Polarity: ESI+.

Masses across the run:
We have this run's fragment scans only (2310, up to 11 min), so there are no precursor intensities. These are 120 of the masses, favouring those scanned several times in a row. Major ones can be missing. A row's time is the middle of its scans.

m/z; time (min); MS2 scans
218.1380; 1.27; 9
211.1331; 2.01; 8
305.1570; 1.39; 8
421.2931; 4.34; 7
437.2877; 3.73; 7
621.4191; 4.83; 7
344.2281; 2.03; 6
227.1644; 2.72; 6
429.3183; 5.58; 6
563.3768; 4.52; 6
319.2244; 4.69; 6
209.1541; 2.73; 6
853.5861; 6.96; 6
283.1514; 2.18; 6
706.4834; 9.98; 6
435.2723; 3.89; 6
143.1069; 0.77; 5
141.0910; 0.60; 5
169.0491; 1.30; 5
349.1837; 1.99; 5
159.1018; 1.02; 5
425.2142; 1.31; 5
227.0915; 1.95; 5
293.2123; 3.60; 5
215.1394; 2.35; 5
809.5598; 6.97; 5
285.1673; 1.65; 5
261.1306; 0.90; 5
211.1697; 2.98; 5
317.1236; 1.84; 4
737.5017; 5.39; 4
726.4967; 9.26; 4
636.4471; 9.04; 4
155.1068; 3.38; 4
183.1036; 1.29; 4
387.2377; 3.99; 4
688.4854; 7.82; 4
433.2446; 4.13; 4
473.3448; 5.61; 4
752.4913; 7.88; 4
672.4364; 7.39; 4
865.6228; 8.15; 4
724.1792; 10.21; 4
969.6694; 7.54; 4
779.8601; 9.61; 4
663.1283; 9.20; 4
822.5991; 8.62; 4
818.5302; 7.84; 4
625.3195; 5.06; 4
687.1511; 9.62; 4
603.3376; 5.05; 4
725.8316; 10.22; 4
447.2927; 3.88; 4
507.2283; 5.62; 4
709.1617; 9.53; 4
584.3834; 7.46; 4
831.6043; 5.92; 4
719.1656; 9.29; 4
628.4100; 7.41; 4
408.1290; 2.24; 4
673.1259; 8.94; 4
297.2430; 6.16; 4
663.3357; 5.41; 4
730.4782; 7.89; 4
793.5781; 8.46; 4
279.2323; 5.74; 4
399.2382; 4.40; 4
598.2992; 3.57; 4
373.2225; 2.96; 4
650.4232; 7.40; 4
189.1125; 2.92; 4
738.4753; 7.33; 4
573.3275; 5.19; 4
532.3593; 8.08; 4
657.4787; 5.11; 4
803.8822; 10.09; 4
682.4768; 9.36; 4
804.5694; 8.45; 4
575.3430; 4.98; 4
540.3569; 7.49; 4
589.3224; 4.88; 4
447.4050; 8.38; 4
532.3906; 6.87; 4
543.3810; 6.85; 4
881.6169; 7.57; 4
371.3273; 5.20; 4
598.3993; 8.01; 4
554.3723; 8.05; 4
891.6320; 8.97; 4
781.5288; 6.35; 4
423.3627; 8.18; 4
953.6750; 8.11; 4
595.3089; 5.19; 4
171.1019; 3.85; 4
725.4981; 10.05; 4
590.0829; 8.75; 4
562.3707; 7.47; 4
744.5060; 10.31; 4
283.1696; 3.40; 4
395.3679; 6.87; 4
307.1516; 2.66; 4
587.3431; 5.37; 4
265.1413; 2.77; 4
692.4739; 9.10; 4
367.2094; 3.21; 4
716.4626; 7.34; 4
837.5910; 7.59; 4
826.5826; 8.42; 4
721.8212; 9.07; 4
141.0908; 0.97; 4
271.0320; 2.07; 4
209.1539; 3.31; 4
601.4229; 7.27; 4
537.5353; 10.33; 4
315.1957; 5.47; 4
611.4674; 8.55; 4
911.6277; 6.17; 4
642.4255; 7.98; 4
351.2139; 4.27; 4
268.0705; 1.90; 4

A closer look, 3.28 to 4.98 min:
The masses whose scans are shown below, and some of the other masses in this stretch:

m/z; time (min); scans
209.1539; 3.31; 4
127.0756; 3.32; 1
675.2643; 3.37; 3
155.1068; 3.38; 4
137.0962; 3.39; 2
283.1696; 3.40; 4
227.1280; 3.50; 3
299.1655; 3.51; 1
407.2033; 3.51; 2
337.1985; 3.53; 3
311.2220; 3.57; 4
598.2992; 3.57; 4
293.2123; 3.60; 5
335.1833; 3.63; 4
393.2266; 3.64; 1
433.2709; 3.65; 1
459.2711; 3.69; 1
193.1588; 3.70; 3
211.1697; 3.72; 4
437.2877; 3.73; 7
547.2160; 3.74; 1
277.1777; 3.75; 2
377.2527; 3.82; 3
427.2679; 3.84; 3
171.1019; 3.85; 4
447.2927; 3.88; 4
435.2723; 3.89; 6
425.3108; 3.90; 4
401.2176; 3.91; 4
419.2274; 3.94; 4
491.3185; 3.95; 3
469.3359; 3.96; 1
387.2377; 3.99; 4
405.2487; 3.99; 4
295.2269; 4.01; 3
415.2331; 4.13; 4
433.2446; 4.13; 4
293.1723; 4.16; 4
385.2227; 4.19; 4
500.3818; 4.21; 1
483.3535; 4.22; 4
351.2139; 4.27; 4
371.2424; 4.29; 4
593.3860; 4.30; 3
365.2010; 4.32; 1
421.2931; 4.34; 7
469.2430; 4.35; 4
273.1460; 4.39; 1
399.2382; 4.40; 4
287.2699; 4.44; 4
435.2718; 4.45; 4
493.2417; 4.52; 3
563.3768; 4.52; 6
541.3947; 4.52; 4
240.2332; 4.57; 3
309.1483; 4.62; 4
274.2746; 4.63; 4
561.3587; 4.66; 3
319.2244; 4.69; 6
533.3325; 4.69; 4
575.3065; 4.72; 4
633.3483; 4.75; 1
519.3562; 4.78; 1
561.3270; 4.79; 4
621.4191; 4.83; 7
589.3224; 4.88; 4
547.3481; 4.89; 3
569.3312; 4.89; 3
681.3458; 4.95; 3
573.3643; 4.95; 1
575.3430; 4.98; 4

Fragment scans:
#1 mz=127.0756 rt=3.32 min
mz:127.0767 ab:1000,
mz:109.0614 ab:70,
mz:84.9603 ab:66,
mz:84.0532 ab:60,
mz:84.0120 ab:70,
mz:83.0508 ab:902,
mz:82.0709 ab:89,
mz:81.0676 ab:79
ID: Best ion formula, uncertain: C7H11O2+. May be an in-source fragment.

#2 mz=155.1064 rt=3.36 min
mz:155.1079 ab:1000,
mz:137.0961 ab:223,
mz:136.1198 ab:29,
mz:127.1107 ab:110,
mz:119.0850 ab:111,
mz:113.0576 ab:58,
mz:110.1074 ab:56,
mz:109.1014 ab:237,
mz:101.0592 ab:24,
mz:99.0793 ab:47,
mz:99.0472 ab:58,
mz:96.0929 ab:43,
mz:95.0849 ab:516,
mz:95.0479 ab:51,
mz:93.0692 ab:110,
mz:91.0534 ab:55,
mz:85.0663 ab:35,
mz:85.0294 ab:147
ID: Likely formula C9H14O2 ([M+H]+, ion C9H15O2+). Estimated probability 0.89. Class: Lactones. This scan alone may not settle the call.
Ranked candidates for C9H14O2 [M+H]+:
  5-pent-1-enyloxolan-2-one, CCCC=CC1CCC(=O)O1: 14%
  5-(3-methylbut-1-enyl)oxolan-2-one, CC(C)C=CC1CCC(=O)O1: 3%
  something else: 83%
Fragment ions:
  85.0294 C4H5O2+ (C5H10 lost)
  91.0534 C7H7+
  93.0692 C7H9+ (C2H6O2 lost)
  95.0849 C7H11+ (C2H4O2 lost)
  101.0592 C5H9O2+ (C4H6 lost)
  109.1014 C8H13+ (CH2O2 lost)
  119.0850 C9H11+ (2 H2O lost)
  137.0961 C9H13O+ (H2O lost)
  155.1079 C9H15O2+ precursor

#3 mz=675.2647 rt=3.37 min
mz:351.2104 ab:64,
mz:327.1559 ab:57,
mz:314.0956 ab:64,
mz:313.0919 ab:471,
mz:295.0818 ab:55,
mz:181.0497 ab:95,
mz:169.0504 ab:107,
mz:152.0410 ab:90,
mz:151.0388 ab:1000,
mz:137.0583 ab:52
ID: [M+H]+ of C34H42O14; a weak lead is COc1cc(CC(CO)C(CO)Cc2ccc(OC3OC(COC(=O)c4ccc(O)c(OC)c4)C(O)C(O)C3O)c(OC)c2)ccc1O or something close to it. Estimated probability 0.52.
Ranked candidates for C34H42O14 [M+H]+:
  COc1cc(CC(CO)C(CO)Cc2ccc(OC3OC(COC(=O)c4ccc(O)c(OC)c4)C(O)C(O)C3O)c(OC)c2)ccc1O: 41%
  something else: 59%
Fragment ions:
  151.0388 C8H7O3+
  169.0504 C8H9O4+
  181.0497 C9H9O4+
  295.0818 C14H15O7+
  313.0919 C14H17O8+
  351.2104 C27H27+

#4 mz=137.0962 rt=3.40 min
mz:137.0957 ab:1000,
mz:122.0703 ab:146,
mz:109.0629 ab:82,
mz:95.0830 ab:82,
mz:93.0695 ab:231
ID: Appears at about the same time as scan 2, and together they fit one molecule, C9H14O2, as [M+H]+ there and [M+H-H2O]+ here. The ion is then C9H13O+.

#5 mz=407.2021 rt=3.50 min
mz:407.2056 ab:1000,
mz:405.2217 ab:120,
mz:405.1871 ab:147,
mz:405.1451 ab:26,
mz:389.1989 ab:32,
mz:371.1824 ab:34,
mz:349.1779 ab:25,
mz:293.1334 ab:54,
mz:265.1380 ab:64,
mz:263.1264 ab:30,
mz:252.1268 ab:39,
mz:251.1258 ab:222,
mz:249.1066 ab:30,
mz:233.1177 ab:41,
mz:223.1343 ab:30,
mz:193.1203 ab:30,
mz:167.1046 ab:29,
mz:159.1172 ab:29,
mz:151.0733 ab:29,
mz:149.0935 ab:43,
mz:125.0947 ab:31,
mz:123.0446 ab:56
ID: Precursor loses 2 H2O to 371.1824. By mass alone: 159.1172 C12H15+, 123.0446 C7H7O2+.

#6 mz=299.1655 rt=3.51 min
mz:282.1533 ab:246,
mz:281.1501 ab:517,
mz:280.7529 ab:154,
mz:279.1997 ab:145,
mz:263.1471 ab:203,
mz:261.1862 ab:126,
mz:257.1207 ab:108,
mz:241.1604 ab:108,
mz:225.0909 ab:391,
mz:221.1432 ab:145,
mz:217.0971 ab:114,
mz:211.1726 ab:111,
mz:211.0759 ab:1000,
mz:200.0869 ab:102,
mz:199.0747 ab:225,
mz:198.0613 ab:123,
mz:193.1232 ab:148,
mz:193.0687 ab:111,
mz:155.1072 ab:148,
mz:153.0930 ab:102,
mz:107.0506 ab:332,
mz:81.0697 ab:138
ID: Best ion formula, uncertain: C19H23O3+. This scan alone may not settle the call.

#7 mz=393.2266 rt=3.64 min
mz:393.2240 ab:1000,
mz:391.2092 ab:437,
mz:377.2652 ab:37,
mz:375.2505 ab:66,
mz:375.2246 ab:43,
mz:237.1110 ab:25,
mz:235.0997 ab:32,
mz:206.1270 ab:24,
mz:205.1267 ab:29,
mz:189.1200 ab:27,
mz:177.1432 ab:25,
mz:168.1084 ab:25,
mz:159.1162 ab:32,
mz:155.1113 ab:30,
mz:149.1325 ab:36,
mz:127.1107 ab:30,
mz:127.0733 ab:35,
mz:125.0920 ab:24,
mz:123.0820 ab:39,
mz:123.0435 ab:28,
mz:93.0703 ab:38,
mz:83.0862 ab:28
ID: Best ion formula, uncertain: C20H34NaO6+. This scan alone may not settle the call.

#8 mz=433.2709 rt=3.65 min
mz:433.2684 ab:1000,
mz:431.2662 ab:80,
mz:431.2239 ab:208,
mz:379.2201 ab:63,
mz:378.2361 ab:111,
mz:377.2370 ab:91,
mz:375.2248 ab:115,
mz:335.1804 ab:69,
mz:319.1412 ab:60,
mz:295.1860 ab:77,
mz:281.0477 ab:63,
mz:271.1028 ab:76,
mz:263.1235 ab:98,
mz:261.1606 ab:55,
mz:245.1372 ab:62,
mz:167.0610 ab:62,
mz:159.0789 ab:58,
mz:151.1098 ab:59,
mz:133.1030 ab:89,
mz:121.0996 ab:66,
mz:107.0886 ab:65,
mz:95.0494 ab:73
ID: By mass alone: 95.0494 C6H7O+.

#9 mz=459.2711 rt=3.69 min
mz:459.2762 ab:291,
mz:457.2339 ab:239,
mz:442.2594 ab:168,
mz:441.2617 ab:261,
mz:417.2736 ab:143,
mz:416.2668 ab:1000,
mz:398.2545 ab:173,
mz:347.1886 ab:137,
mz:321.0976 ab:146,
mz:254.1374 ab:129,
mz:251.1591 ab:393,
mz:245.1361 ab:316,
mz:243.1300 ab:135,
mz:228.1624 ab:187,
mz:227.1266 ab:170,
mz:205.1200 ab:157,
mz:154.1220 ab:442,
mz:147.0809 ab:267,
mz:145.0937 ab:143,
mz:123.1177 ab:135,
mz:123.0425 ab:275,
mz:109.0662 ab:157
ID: Best ion formula, uncertain: C25H40NaO6+. This ion alone may not settle the call. Much of the strong signal is not assigned to this ion.

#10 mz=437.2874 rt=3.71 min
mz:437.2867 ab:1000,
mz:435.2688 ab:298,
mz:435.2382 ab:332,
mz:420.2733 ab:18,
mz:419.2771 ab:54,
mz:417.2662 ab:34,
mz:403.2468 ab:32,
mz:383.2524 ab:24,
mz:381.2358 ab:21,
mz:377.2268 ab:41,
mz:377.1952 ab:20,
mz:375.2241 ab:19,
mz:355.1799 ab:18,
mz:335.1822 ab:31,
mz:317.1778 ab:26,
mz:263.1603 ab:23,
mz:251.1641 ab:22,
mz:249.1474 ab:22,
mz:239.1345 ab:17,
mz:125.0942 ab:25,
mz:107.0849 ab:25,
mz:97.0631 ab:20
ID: Precursor loses H2O to 419.2771.

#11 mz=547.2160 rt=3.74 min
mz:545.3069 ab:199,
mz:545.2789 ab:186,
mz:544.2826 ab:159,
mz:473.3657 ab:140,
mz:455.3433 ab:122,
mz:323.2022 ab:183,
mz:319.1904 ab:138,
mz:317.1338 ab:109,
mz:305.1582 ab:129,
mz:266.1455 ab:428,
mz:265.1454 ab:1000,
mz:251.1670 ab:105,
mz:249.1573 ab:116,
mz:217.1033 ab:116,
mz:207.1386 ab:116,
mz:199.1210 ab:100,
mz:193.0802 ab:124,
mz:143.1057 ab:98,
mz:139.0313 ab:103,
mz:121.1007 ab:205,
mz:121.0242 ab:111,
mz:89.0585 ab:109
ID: By mass alone: 121.1007 C9H13+.

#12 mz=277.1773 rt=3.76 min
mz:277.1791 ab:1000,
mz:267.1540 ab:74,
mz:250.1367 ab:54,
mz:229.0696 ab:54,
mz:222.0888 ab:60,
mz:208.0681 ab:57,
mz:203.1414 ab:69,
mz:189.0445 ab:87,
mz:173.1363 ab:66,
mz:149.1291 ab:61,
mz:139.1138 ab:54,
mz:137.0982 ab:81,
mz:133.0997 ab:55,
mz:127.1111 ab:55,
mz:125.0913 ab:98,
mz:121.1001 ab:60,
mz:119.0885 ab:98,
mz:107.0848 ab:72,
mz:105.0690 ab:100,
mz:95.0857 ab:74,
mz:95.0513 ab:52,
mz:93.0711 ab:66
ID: Best ion formula, uncertain: C15H26NaO3+. This scan alone may not settle the call.

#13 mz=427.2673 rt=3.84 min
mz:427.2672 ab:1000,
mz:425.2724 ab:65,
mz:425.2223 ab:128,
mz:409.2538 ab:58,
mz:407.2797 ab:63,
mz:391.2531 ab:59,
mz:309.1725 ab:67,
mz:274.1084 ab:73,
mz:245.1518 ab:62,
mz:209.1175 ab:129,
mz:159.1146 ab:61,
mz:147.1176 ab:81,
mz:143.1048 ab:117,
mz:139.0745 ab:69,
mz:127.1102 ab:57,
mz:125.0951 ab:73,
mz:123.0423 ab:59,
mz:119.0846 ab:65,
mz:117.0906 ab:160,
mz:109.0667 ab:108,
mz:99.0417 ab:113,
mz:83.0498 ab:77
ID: Best ion formula, uncertain: C23H39O7+. This scan alone may not settle the call.

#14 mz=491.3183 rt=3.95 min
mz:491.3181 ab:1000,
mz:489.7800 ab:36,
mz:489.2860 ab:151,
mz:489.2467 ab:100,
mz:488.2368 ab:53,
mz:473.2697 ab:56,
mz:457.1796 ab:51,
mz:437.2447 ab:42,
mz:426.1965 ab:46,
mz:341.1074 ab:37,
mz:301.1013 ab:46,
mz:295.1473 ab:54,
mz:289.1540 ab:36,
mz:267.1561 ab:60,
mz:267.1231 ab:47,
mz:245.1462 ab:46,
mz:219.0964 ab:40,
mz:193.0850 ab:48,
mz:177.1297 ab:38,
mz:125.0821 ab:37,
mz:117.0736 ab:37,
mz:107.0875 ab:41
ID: By mass alone: 125.0821 C5H9N4+.

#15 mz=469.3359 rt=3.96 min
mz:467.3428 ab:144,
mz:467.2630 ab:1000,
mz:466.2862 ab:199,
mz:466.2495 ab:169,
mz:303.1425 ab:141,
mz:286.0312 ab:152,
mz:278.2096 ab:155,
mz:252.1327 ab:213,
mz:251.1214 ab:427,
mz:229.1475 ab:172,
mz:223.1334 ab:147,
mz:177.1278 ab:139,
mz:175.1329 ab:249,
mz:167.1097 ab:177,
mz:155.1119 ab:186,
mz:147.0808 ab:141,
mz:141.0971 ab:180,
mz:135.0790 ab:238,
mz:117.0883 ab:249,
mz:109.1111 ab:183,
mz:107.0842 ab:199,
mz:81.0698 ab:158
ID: By mass alone: 81.0698 C6H9+.

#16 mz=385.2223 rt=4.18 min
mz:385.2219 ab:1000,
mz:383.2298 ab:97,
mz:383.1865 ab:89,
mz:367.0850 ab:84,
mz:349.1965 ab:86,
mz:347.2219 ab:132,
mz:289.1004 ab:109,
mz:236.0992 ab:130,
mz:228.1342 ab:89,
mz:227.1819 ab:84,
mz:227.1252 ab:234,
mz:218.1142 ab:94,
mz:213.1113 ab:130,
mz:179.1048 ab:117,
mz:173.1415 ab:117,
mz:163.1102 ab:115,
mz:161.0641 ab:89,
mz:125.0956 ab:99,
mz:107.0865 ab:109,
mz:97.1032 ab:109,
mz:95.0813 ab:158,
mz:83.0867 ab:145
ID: Best ion formula, uncertain: C20H33O7+. This scan alone may not settle the call.

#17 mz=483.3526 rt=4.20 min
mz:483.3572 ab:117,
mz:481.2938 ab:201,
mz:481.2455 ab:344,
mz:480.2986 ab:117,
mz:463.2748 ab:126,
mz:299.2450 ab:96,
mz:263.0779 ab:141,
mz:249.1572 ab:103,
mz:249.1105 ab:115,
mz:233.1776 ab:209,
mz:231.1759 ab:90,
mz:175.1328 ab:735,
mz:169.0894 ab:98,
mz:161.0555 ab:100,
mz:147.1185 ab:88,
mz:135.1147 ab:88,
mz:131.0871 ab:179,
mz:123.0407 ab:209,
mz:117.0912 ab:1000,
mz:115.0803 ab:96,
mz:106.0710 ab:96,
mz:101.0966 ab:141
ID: [M+H]+ of C24H50O9, probably PPG (8), CC(O)COC(C)COC(C)COC(C)COC(C)COC(C)COC(C)COC(C)CO. Estimated probability 0.82.
Ranked candidates for C24H50O9 [M+H]+:
  PPG (8), CC(O)COC(C)COC(C)COC(C)COC(C)COC(C)COC(C)COC(C)CO: 82%
  CC(O)COC(C)COC(C)COC(C)COCC(C)OCC(C)OCC(C)OCC(C)O: 5%
  something else: 13%
Fragment ions:
  101.0966 C6H13O+
  117.0912 C6H13O2+
  175.1328 C9H19O3+

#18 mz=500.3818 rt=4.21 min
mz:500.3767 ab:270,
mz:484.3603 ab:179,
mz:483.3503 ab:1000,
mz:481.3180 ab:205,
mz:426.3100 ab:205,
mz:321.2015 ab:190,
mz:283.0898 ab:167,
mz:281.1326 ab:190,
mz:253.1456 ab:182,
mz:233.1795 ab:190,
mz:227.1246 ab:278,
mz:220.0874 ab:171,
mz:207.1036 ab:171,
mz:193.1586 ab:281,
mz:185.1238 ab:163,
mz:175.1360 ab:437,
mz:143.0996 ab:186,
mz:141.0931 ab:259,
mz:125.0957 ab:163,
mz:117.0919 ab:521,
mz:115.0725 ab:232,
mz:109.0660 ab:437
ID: Elutes with scan 17, and the two masses fit one molecule, C24H50O9, as [M+H]+ there and [M+NH4]+ here. That would make the ion C24H54NO9+.

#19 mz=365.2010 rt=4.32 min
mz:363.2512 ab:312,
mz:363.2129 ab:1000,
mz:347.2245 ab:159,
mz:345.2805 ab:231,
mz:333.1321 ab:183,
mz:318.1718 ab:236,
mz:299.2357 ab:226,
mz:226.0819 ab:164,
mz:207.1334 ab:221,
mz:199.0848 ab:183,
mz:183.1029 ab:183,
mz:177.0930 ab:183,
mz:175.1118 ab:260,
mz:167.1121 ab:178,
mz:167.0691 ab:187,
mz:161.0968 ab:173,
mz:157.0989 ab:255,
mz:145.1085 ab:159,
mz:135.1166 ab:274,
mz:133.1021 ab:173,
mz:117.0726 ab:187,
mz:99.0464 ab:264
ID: By mass alone: 145.1085 C5H13N4O+, 135.1166 C10H15+.

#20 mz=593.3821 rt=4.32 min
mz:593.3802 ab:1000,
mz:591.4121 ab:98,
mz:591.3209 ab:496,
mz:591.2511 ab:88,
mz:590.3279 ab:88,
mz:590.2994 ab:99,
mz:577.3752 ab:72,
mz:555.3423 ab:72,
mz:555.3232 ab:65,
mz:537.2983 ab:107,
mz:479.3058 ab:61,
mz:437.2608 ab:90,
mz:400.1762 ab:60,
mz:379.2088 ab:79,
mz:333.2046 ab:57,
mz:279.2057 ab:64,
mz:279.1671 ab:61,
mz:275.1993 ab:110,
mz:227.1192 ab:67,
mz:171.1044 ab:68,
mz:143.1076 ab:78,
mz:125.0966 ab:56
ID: By mass alone: 143.1076 C8H15O2+, 125.0966 C8H13O+.

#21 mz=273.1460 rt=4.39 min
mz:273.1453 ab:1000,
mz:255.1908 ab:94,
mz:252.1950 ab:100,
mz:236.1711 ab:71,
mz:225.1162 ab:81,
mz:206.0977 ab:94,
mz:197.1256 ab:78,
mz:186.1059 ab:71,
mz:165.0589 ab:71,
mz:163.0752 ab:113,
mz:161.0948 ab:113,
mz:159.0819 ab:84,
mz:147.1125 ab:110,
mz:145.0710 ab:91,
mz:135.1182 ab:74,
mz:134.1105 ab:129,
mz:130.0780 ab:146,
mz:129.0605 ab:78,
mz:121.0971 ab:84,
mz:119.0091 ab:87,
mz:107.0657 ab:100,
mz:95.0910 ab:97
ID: Best ion formula, uncertain: C15H22NaO3+.

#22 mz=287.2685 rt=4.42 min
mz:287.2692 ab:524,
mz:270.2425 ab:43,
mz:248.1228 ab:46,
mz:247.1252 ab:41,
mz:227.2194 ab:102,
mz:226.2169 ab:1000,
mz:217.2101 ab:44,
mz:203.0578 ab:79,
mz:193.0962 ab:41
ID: Likely formula C16H34N2O2 ([M+H]+, ion C16H35N2O2+). Estimated probability 0.76.
Fragment ions:
  226.2169 C14H28NO+ (C2H7NO lost)
  270.2425 C16H32NO2+ (NH3 lost)
  287.2692 C16H35N2O2+ precursor

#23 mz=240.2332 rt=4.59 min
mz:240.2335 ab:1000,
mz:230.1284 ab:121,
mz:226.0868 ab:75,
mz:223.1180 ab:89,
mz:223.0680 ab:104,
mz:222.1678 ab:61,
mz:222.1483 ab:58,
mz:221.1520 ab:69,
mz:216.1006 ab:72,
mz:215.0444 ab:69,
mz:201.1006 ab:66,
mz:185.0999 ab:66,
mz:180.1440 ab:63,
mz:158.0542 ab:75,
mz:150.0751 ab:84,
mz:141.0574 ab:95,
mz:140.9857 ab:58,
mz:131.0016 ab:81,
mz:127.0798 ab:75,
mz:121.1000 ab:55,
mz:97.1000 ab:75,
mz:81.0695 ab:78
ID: Best ion formula, uncertain: C15H30NO+. May be an in-source fragment.

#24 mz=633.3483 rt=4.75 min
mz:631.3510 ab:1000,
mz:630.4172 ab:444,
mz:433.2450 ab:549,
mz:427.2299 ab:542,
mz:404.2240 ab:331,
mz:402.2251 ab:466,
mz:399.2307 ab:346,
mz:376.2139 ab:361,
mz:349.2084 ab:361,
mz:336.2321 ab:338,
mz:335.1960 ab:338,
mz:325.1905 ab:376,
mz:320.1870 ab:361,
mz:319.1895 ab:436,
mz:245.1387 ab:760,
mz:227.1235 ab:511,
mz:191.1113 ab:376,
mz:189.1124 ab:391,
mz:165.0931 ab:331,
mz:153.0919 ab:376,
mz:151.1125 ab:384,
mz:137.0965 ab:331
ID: By mass alone: 153.0919 C9H13O2+, 151.1125 C10H15O+, 137.0965 C9H13O+.

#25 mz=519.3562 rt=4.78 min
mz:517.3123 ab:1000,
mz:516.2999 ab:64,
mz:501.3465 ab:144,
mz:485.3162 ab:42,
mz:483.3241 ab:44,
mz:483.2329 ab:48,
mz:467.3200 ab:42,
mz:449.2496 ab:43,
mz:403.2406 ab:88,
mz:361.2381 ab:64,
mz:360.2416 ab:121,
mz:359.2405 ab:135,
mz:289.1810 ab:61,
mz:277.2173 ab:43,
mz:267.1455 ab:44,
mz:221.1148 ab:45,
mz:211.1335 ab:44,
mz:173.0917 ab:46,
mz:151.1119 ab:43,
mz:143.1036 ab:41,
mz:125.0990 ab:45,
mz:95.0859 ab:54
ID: Precursor loses H2O to 501.3465. By mass alone: 95.0859 C7H11+.

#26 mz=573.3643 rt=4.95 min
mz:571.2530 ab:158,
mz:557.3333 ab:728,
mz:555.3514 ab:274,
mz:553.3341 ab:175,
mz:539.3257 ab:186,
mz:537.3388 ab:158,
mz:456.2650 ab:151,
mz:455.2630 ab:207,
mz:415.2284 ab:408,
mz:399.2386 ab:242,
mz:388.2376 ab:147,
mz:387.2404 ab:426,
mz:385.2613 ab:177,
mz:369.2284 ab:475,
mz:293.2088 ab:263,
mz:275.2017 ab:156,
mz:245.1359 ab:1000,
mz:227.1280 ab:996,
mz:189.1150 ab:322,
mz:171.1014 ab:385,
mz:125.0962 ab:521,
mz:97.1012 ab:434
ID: Best ion formula, uncertain: C30H53O10+. This scan alone may not settle the call.

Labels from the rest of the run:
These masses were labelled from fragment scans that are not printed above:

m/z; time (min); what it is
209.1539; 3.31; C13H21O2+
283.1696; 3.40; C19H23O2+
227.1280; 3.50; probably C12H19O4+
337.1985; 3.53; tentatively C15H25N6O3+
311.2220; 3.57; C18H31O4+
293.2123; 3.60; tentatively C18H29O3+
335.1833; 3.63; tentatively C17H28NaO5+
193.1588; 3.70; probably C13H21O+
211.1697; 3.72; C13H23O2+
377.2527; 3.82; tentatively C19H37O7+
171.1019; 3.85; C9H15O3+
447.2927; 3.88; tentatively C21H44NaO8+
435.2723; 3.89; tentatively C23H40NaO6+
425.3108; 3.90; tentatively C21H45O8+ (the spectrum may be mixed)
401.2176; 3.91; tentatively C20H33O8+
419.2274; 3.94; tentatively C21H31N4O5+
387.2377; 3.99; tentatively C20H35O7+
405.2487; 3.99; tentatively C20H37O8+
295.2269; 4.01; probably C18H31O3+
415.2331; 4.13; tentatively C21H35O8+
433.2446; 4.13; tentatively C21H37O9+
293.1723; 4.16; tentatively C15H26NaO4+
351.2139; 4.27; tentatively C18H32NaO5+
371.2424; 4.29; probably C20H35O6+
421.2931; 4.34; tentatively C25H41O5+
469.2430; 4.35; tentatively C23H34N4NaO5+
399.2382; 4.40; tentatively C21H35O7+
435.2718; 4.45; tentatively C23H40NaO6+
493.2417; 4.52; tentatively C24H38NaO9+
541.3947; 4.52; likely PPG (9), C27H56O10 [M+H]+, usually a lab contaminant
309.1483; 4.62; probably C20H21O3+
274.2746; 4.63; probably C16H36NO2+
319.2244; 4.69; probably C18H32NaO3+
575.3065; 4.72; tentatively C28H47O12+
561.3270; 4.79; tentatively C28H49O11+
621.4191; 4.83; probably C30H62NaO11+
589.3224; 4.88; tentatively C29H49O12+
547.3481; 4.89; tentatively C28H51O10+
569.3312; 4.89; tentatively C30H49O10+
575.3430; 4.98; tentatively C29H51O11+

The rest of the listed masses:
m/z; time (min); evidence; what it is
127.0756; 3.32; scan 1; tentatively C7H11O2+
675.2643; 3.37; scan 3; tentatively COc1cc(CC(CO)C(CO)Cc2ccc(OC3OC(COC(=O)c4ccc(O)c(OC)c4)C(O)C(O)C3O)c(OC)c2)ccc1O or an isomer, C34H42O14 [M+H]+
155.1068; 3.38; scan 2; probably C9H14O2 [M+H]+
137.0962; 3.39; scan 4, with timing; probably [M+H-H2O]+ of the molecule that gives 155.1068 (C9H14O2)
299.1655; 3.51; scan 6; tentatively C19H23O3+
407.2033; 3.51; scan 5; unknown
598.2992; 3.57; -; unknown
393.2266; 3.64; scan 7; tentatively C20H34NaO6+
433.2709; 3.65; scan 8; unknown
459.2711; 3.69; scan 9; tentatively C25H40NaO6+ (the spectrum may be mixed)
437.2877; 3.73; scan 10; unknown
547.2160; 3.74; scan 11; unknown
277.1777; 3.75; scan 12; tentatively C15H26NaO3+
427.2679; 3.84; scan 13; tentatively C23H39O7+
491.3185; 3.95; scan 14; unknown
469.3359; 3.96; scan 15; unknown
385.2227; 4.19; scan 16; tentatively C20H33O7+
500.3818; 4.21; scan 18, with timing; probably [M+NH4]+ of the molecule that gives 483.3535 (likely PPG (8)), usually a lab contaminant
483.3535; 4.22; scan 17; likely PPG (8), C24H50O9 [M+H]+, usually a lab contaminant
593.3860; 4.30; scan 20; unknown
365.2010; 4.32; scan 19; unknown
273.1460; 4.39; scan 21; tentatively C15H22NaO3+
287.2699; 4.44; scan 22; probably C16H34N2O2 [M+H]+
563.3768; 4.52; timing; probably [M+Na]+ of the molecule that gives 541.3947 (likely PPG (9)), usually a lab contaminant
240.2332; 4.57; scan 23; tentatively C15H30NO+
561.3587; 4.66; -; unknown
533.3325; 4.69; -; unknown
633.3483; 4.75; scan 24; unknown
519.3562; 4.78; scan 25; unknown
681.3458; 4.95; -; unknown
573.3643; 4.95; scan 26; tentatively C30H53O10+

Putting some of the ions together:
- At 3.38 min, 2 masses probably come from one molecule, C9H14O2: 155.1068 [M+H]+ and 137.0962 [M+H-H2O]+.
- At 4.22 min, 2 masses probably come from one molecule, likely PPG (8) (C24H50O9), usually a lab contaminant: 483.3535 [M+H]+ and 500.3818 [M+NH4]+.
- At 4.52 min, 2 masses probably come from one molecule, likely PPG (9) (C27H56O10), usually a lab contaminant: 541.3947 [M+H]+ and 563.3768 [M+Na]+.